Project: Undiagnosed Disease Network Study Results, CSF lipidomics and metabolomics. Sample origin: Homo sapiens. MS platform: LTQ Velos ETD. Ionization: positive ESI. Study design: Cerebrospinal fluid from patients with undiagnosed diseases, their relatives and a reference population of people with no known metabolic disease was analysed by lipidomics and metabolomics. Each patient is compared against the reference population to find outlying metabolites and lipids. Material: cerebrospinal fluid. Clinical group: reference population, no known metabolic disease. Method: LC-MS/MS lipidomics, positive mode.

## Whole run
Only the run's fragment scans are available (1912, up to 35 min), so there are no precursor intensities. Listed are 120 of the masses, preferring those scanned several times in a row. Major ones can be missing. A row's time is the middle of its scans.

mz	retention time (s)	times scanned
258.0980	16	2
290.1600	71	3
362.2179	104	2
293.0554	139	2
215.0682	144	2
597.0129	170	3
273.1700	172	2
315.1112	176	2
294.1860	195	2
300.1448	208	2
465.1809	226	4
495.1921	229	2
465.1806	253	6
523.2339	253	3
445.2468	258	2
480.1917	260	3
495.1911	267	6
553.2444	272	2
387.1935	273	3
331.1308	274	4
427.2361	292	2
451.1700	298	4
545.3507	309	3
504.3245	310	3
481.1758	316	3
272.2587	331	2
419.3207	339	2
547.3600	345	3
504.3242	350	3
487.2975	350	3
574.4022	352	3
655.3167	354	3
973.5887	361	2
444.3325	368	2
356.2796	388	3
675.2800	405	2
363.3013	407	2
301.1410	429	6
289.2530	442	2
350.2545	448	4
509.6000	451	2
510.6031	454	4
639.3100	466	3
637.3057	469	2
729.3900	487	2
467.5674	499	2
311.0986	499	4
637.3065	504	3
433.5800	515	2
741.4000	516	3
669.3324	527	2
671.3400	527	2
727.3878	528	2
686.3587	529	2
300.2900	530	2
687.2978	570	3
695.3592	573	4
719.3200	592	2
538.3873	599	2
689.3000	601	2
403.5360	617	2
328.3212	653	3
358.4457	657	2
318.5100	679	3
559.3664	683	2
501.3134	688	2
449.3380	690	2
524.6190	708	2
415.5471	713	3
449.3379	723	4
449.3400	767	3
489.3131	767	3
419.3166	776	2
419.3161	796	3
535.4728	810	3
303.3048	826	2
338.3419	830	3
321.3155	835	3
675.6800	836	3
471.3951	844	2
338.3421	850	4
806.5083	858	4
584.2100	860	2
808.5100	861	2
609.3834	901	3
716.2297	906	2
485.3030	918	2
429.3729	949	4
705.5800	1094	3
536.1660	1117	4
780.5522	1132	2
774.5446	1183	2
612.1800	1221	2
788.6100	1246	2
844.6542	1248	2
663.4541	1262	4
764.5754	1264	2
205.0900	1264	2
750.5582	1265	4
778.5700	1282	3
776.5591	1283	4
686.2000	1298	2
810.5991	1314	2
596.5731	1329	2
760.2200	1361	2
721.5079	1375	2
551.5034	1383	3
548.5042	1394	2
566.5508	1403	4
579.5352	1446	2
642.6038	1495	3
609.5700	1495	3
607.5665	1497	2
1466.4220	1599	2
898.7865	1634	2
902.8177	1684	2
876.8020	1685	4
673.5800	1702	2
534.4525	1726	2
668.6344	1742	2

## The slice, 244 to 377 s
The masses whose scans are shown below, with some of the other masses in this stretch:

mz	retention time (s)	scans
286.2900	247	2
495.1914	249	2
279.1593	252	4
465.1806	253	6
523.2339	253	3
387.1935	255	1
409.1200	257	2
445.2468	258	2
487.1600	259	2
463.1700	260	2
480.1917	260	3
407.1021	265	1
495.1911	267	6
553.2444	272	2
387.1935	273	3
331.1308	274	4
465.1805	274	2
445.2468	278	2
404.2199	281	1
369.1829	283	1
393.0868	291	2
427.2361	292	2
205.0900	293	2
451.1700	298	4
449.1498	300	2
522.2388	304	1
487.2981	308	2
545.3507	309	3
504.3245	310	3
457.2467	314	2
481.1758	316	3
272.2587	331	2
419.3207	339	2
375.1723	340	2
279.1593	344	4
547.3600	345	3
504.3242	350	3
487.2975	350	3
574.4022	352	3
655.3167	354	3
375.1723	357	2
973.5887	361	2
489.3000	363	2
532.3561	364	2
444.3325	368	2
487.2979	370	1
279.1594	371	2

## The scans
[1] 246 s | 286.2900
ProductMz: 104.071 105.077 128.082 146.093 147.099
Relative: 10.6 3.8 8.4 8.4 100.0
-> Unassigned.

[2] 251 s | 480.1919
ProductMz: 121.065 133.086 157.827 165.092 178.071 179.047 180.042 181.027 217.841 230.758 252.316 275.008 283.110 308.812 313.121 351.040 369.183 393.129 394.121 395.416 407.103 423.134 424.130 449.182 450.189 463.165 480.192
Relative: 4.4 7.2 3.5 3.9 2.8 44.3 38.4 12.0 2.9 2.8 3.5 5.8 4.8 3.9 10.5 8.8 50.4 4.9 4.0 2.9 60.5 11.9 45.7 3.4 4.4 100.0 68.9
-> Precursor loses NH3 to 463.165, C4H8 to 424.130. Low-mass fragments fit 133.086 C6H13O3+.

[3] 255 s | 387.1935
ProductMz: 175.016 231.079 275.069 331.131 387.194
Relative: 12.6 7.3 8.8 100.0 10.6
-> Precursor loses C4H8 to 331.131. Formula candidates: C19H32O6P+ 0.58; C24H28NaO3+ 0.09. Assuming C19H32O6P+: assigned product ions: 331.131 C15H24O6P+, 275.069 C11H16O6P+, 231.079 C10H16O4P+, 175.016 C6H8O4P+.

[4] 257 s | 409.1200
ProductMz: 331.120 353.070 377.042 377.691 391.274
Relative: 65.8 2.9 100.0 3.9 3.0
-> Reads as metal adduct ion. This scan alone may not settle the call. Confidence 0.79.

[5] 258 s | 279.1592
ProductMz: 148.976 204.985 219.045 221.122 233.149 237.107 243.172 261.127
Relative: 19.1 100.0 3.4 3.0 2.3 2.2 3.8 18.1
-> Composition C16H23O4+; not identified further. This scan alone may not settle the call. Some main peaks are unassigned, so the spectrum may be mixed.

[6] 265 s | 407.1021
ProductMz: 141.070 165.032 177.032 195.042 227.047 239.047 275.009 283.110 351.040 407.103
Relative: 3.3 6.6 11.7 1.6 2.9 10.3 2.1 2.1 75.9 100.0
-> Best ion formula, uncertain: C16H25O8P2+. Confidence 0.61.
Structure candidates for C16H24O8P2 [M+H]+, most likely first: 14% COP1(=O)OCC2(CO1)COP(=O)(Oc1ccc(C(C)(C)C)cc1)OC2 (in silico); 86% not listed
Peak assignments: 141.070 = C11H9+; 165.032 = C5H10O4P+; 177.032 = C6H10O4P+; 239.047 = C11H12O4P+; 351.040 = C12H17O8P2+ (C4H8 lost); 407.103 = C16H25O8P2+ (precursor)

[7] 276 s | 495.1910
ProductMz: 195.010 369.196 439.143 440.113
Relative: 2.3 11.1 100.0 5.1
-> Formula candidates: C22H31N4O7S+ 0.10.

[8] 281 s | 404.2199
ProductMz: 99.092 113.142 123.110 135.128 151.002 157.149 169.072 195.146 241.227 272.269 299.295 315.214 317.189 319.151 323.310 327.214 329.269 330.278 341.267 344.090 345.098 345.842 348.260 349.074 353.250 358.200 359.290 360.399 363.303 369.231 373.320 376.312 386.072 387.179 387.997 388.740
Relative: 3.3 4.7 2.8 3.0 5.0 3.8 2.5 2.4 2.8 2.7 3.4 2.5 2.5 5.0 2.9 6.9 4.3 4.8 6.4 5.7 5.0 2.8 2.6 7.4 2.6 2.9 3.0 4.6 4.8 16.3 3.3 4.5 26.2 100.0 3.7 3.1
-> Best ion formula, uncertain: C22H26N7O+. This scan alone may not settle the call.

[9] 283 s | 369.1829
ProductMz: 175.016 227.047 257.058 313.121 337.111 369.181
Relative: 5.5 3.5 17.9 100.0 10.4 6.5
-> Precursor loses C4H8 to 313.121. Formula candidates: C19H30O5P+ 0.53; C24H26NaO2+ 0.09. The first would be C19H29O5P as [M+H]+. Assuming C19H30O5P+: peaks explained: 313.121 C15H22O5P+, 257.058 C11H14O5P+, 175.016 C6H8O4P+.

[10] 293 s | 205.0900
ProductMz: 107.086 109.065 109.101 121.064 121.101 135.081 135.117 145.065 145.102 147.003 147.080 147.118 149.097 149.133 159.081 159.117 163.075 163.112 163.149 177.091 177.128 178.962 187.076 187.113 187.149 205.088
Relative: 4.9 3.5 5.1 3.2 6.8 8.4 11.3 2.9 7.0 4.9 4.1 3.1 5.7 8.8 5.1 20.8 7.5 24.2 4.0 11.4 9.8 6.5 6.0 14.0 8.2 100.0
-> Low-mass fragments fit 109.101 C8H13+.

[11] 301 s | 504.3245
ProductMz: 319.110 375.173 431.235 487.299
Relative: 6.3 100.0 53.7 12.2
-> Best ion formula, uncertain: C29H47NO4P+. Confidence 0.59.
Structure candidates for C29H43O4P [M+NH4]+, most likely first: 47% CC(C)(C)c1cc2c(c(C(C)(C)C)c1)OP(=O)(O)Oc1c(cc(C(C)(C)C)cc1C(C)(C)C)C2; 53% not listed
Peak assignments: 319.110 = C17H20O4P+; 375.173 = C21H28O4P+; 431.235 = C25H36O4P+ (C4H11N lost); 487.299 = C29H44O4P+ (NH3 lost)

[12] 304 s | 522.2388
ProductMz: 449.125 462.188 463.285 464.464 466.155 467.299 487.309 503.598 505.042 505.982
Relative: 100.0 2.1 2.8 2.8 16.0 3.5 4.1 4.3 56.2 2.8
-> Best ion formula, uncertain: C32H32N3O4+. This scan alone may not settle the call. Some main peaks are unassigned, so the spectrum may be mixed.

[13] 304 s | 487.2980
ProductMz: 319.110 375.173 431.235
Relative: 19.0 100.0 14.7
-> Tentatively CC(C)(C)c1cc2c(c(C(C)(C)C)c1)OP(=O)(O)Oc1c(cc(C(C)(C)C)cc1C(C)(C)C)C2 (C29H43O4P, [M+H]+). Confidence 0.54.
Structure candidates for C29H43O4P [M+H]+, most likely first: 54% CC(C)(C)c1cc2c(c(C(C)(C)C)c1)OP(=O)(O)Oc1c(cc(C(C)(C)C)cc1C(C)(C)C)C2; 4% CC(C)(C)c1ccc2c(C(C)(C)C)c1Cc1c(C(C)(C)C)ccc(c1C(C)(C)C)OP(=O)(O)O2; 4% COP1(=O)Oc2c(cc(C(C)(C)C)cc2C(C)(C)C)-c2cc(C(C)(C)C)cc(C(C)(C)C)c2O1; 4% CC(C)(C)c1cc2c(c(C(C)(C)C)c1)Cc1c(cc(C(C)(C)C)cc1C(C)(C)C)OP(=O)(O)O2; 34% not listed
Peak assignments: 319.110 = C17H20O4P+; 375.173 = C21H28O4P+; 431.235 = C25H36O4P+ (C4H8 lost)

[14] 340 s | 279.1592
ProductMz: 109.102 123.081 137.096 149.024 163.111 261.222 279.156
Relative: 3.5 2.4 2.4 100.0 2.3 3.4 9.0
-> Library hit: Dibutyl phthalate; C16H22O4; [M+H]+; O(CCCC)C(=O)c1ccccc1C(=O)OCCCC. A positional isomer or stereoisomer could give the same spectrum.
Peak assignments: 109.102 = C8H13+; 123.081 = C8H11O+; 137.096 = C9H13O+; 149.024 = C8H5O3+; 279.156 = C16H23O4+ (precursor)

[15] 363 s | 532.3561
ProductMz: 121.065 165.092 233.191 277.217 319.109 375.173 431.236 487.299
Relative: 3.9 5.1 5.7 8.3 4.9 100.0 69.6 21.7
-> Precursor loses C2H7N to 487.299. Formula candidates: C31H51NO4P+ 0.74. The first would be C31H50NO4P as [M+H]+. Assuming C31H51NO4P+: peaks explained: 487.299 C29H44O4P+, 431.236 C25H36O4P+, 375.173 C21H28O4P+, 319.109 C17H20O4P+, 233.191 C16H25O+.

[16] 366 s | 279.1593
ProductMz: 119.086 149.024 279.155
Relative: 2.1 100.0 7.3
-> Tentatively Dibutyl phthalate, CCCCOC(=O)c1ccccc1C(=O)OCCCC or a related isomer (C16H22O4, [M+H]+). Confidence 0.52.
Peak assignments: 149.024 = C8H5O3+

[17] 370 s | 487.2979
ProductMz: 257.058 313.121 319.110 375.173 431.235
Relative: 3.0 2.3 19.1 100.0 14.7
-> Tentatively CC(C)(C)c1cc2c(c(C(C)(C)C)c1)OP(=O)(O)Oc1c(cc(C(C)(C)C)cc1C(C)(C)C)C2 (C29H43O4P, [M+H]+). Confidence 0.53.
Structure candidates for C29H43O4P [M+H]+, most likely first: 53% CC(C)(C)c1cc2c(c(C(C)(C)C)c1)OP(=O)(O)Oc1c(cc(C(C)(C)C)cc1C(C)(C)C)C2; 4% CC(C)(C)c1ccc2c(C(C)(C)C)c1Cc1c(C(C)(C)C)ccc(c1C(C)(C)C)OP(=O)(O)O2; 4% COP1(=O)Oc2c(cc(C(C)(C)C)cc2C(C)(C)C)-c2cc(C(C)(C)C)cc(C(C)(C)C)c2O1; 4% CC(C)(C)c1cc2c(c(C(C)(C)C)c1)Cc1c(cc(C(C)(C)C)cc1C(C)(C)C)OP(=O)(O)O2; 35% not listed
Peak assignments: 319.110 = C17H20O4P+; 375.173 = C21H28O4P+; 431.235 = C25H36O4P+ (C4H8 lost)

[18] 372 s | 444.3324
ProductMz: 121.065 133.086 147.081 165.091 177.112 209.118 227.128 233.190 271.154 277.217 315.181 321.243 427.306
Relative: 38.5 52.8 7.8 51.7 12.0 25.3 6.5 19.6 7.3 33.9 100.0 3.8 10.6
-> Likely CC(C)(C)CC(C)(C)c1ccc(OCCOCCOCCOCCOCCO)cc1 (C24H42O6, [M+NH4]+). Confidence 0.71. Class: Benzene and substituted derivatives.
Structure candidates for C24H42O6 [M+NH4]+, most likely first: 71% CC(C)(C)CC(C)(C)c1ccc(OCCOCCOCCOCCOCCO)cc1; 4% CCCCCC(C)(C)c1ccc(OCCOCCOCCOCCOCCO)cc1; 25% not listed
Peak assignments: 121.065 = C8H9O+; 147.081 = C10H11O+; 165.091 = C10H13O2+; 209.118 = C12H17O3+; 227.128 = C12H19O4+; 233.190 = C16H25O+ (piece *CCOc1ccc(C(C)(C)CC(C)(C)C)cc1); 271.154 = C14H23O5+; 315.181 = C16H27O6+ (piece *c1ccc(OCCOCCOCCOCCOCCO)cc1); 427.306 = C24H43O6+ (NH3 lost)

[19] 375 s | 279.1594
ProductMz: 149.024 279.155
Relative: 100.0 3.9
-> Ion C16H23O4+, likely [M+H]+ of C16H22O4; structure open. Confidence 0.92. Class: Benzene and substituted derivatives.
Peak assignments: 149.024 = C8H5O3+

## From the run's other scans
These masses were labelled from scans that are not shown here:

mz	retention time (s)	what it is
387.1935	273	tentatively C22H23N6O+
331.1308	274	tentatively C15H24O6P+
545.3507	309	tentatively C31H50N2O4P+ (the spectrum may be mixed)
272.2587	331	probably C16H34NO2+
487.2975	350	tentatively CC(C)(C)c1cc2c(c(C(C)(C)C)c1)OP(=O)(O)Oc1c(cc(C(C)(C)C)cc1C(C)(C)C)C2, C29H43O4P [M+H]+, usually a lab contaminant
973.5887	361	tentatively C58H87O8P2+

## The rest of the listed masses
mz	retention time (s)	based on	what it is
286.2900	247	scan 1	no label
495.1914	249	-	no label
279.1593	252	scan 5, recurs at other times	probably C16H23O4+ (the spectrum may be mixed) (perhaps background, or a peak's tail)
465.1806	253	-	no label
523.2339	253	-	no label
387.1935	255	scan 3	no label
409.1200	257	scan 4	probably a metal adduct ion
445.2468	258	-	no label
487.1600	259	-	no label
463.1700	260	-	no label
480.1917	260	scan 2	no label
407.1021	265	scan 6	tentatively C16H25O8P2+
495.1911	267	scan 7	no label
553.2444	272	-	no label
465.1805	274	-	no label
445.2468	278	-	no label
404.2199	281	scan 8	tentatively C22H26N7O+
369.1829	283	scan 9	no label
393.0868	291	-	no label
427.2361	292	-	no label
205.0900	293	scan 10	no label
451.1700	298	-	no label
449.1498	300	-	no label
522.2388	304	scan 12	tentatively C32H32N3O4+ (the spectrum may be mixed)
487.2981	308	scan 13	tentatively CC(C)(C)c1cc2c(c(C(C)(C)C)c1)OP(=O)(O)Oc1c(cc(C(C)(C)C)cc1C(C)(C)C)C2, C29H43O4P [M+H]+, usually a lab contaminant
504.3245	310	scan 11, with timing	probably [M+NH4]+ of the molecule that gives 487.2981 (C29H43O4P), usually a lab contaminant
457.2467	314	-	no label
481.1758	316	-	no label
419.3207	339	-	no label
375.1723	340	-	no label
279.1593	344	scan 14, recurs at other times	putatively Dibutyl phthalate or an isomer, C16H22O4 [M+H]+, usually a lab contaminant (perhaps background, or a peak's tail)
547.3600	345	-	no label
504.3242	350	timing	probably [M+NH4]+ of the molecule that gives 487.2975 (C29H43O4P), usually a lab contaminant
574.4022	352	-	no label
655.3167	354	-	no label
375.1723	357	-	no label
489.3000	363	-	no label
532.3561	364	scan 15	no label
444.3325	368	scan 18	likely CC(C)(C)CC(C)(C)c1ccc(OCCOCCOCCOCCOCCO)cc1, C24H42O6 [M+NH4]+, usually a lab contaminant
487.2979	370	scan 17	tentatively CC(C)(C)c1cc2c(c(C(C)(C)C)c1)OP(=O)(O)Oc1c(cc(C(C)(C)C)cc1C(C)(C)C)C2, C29H43O4P [M+H]+, usually a lab contaminant
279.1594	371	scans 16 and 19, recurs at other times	tentatively Dibutyl phthalate or an isomer, C16H22O4 [M+H]+, usually a lab contaminant (perhaps background, or a peak's tail)

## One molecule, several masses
- At 308 s, 2 masses probably come from one molecule, tentatively CC(C)(C)c1cc2c(c(C(C)(C)C)c1)OP(=O)(O)Oc1c(cc(C(C)(C)C)cc1C(C)(C)C)C2 (C29H43O4P), usually a lab contaminant: 487.2981 [M+H]+ and 504.3245 [M+NH4]+.
- At 350 s, 2 masses probably come from one molecule, tentatively CC(C)(C)c1cc2c(c(C(C)(C)C)c1)OP(=O)(O)Oc1c(cc(C(C)(C)C)cc1C(C)(C)C)C2 (C29H43O4P), usually a lab contaminant: 487.2975 [M+H]+ and 504.3242 [M+NH4]+.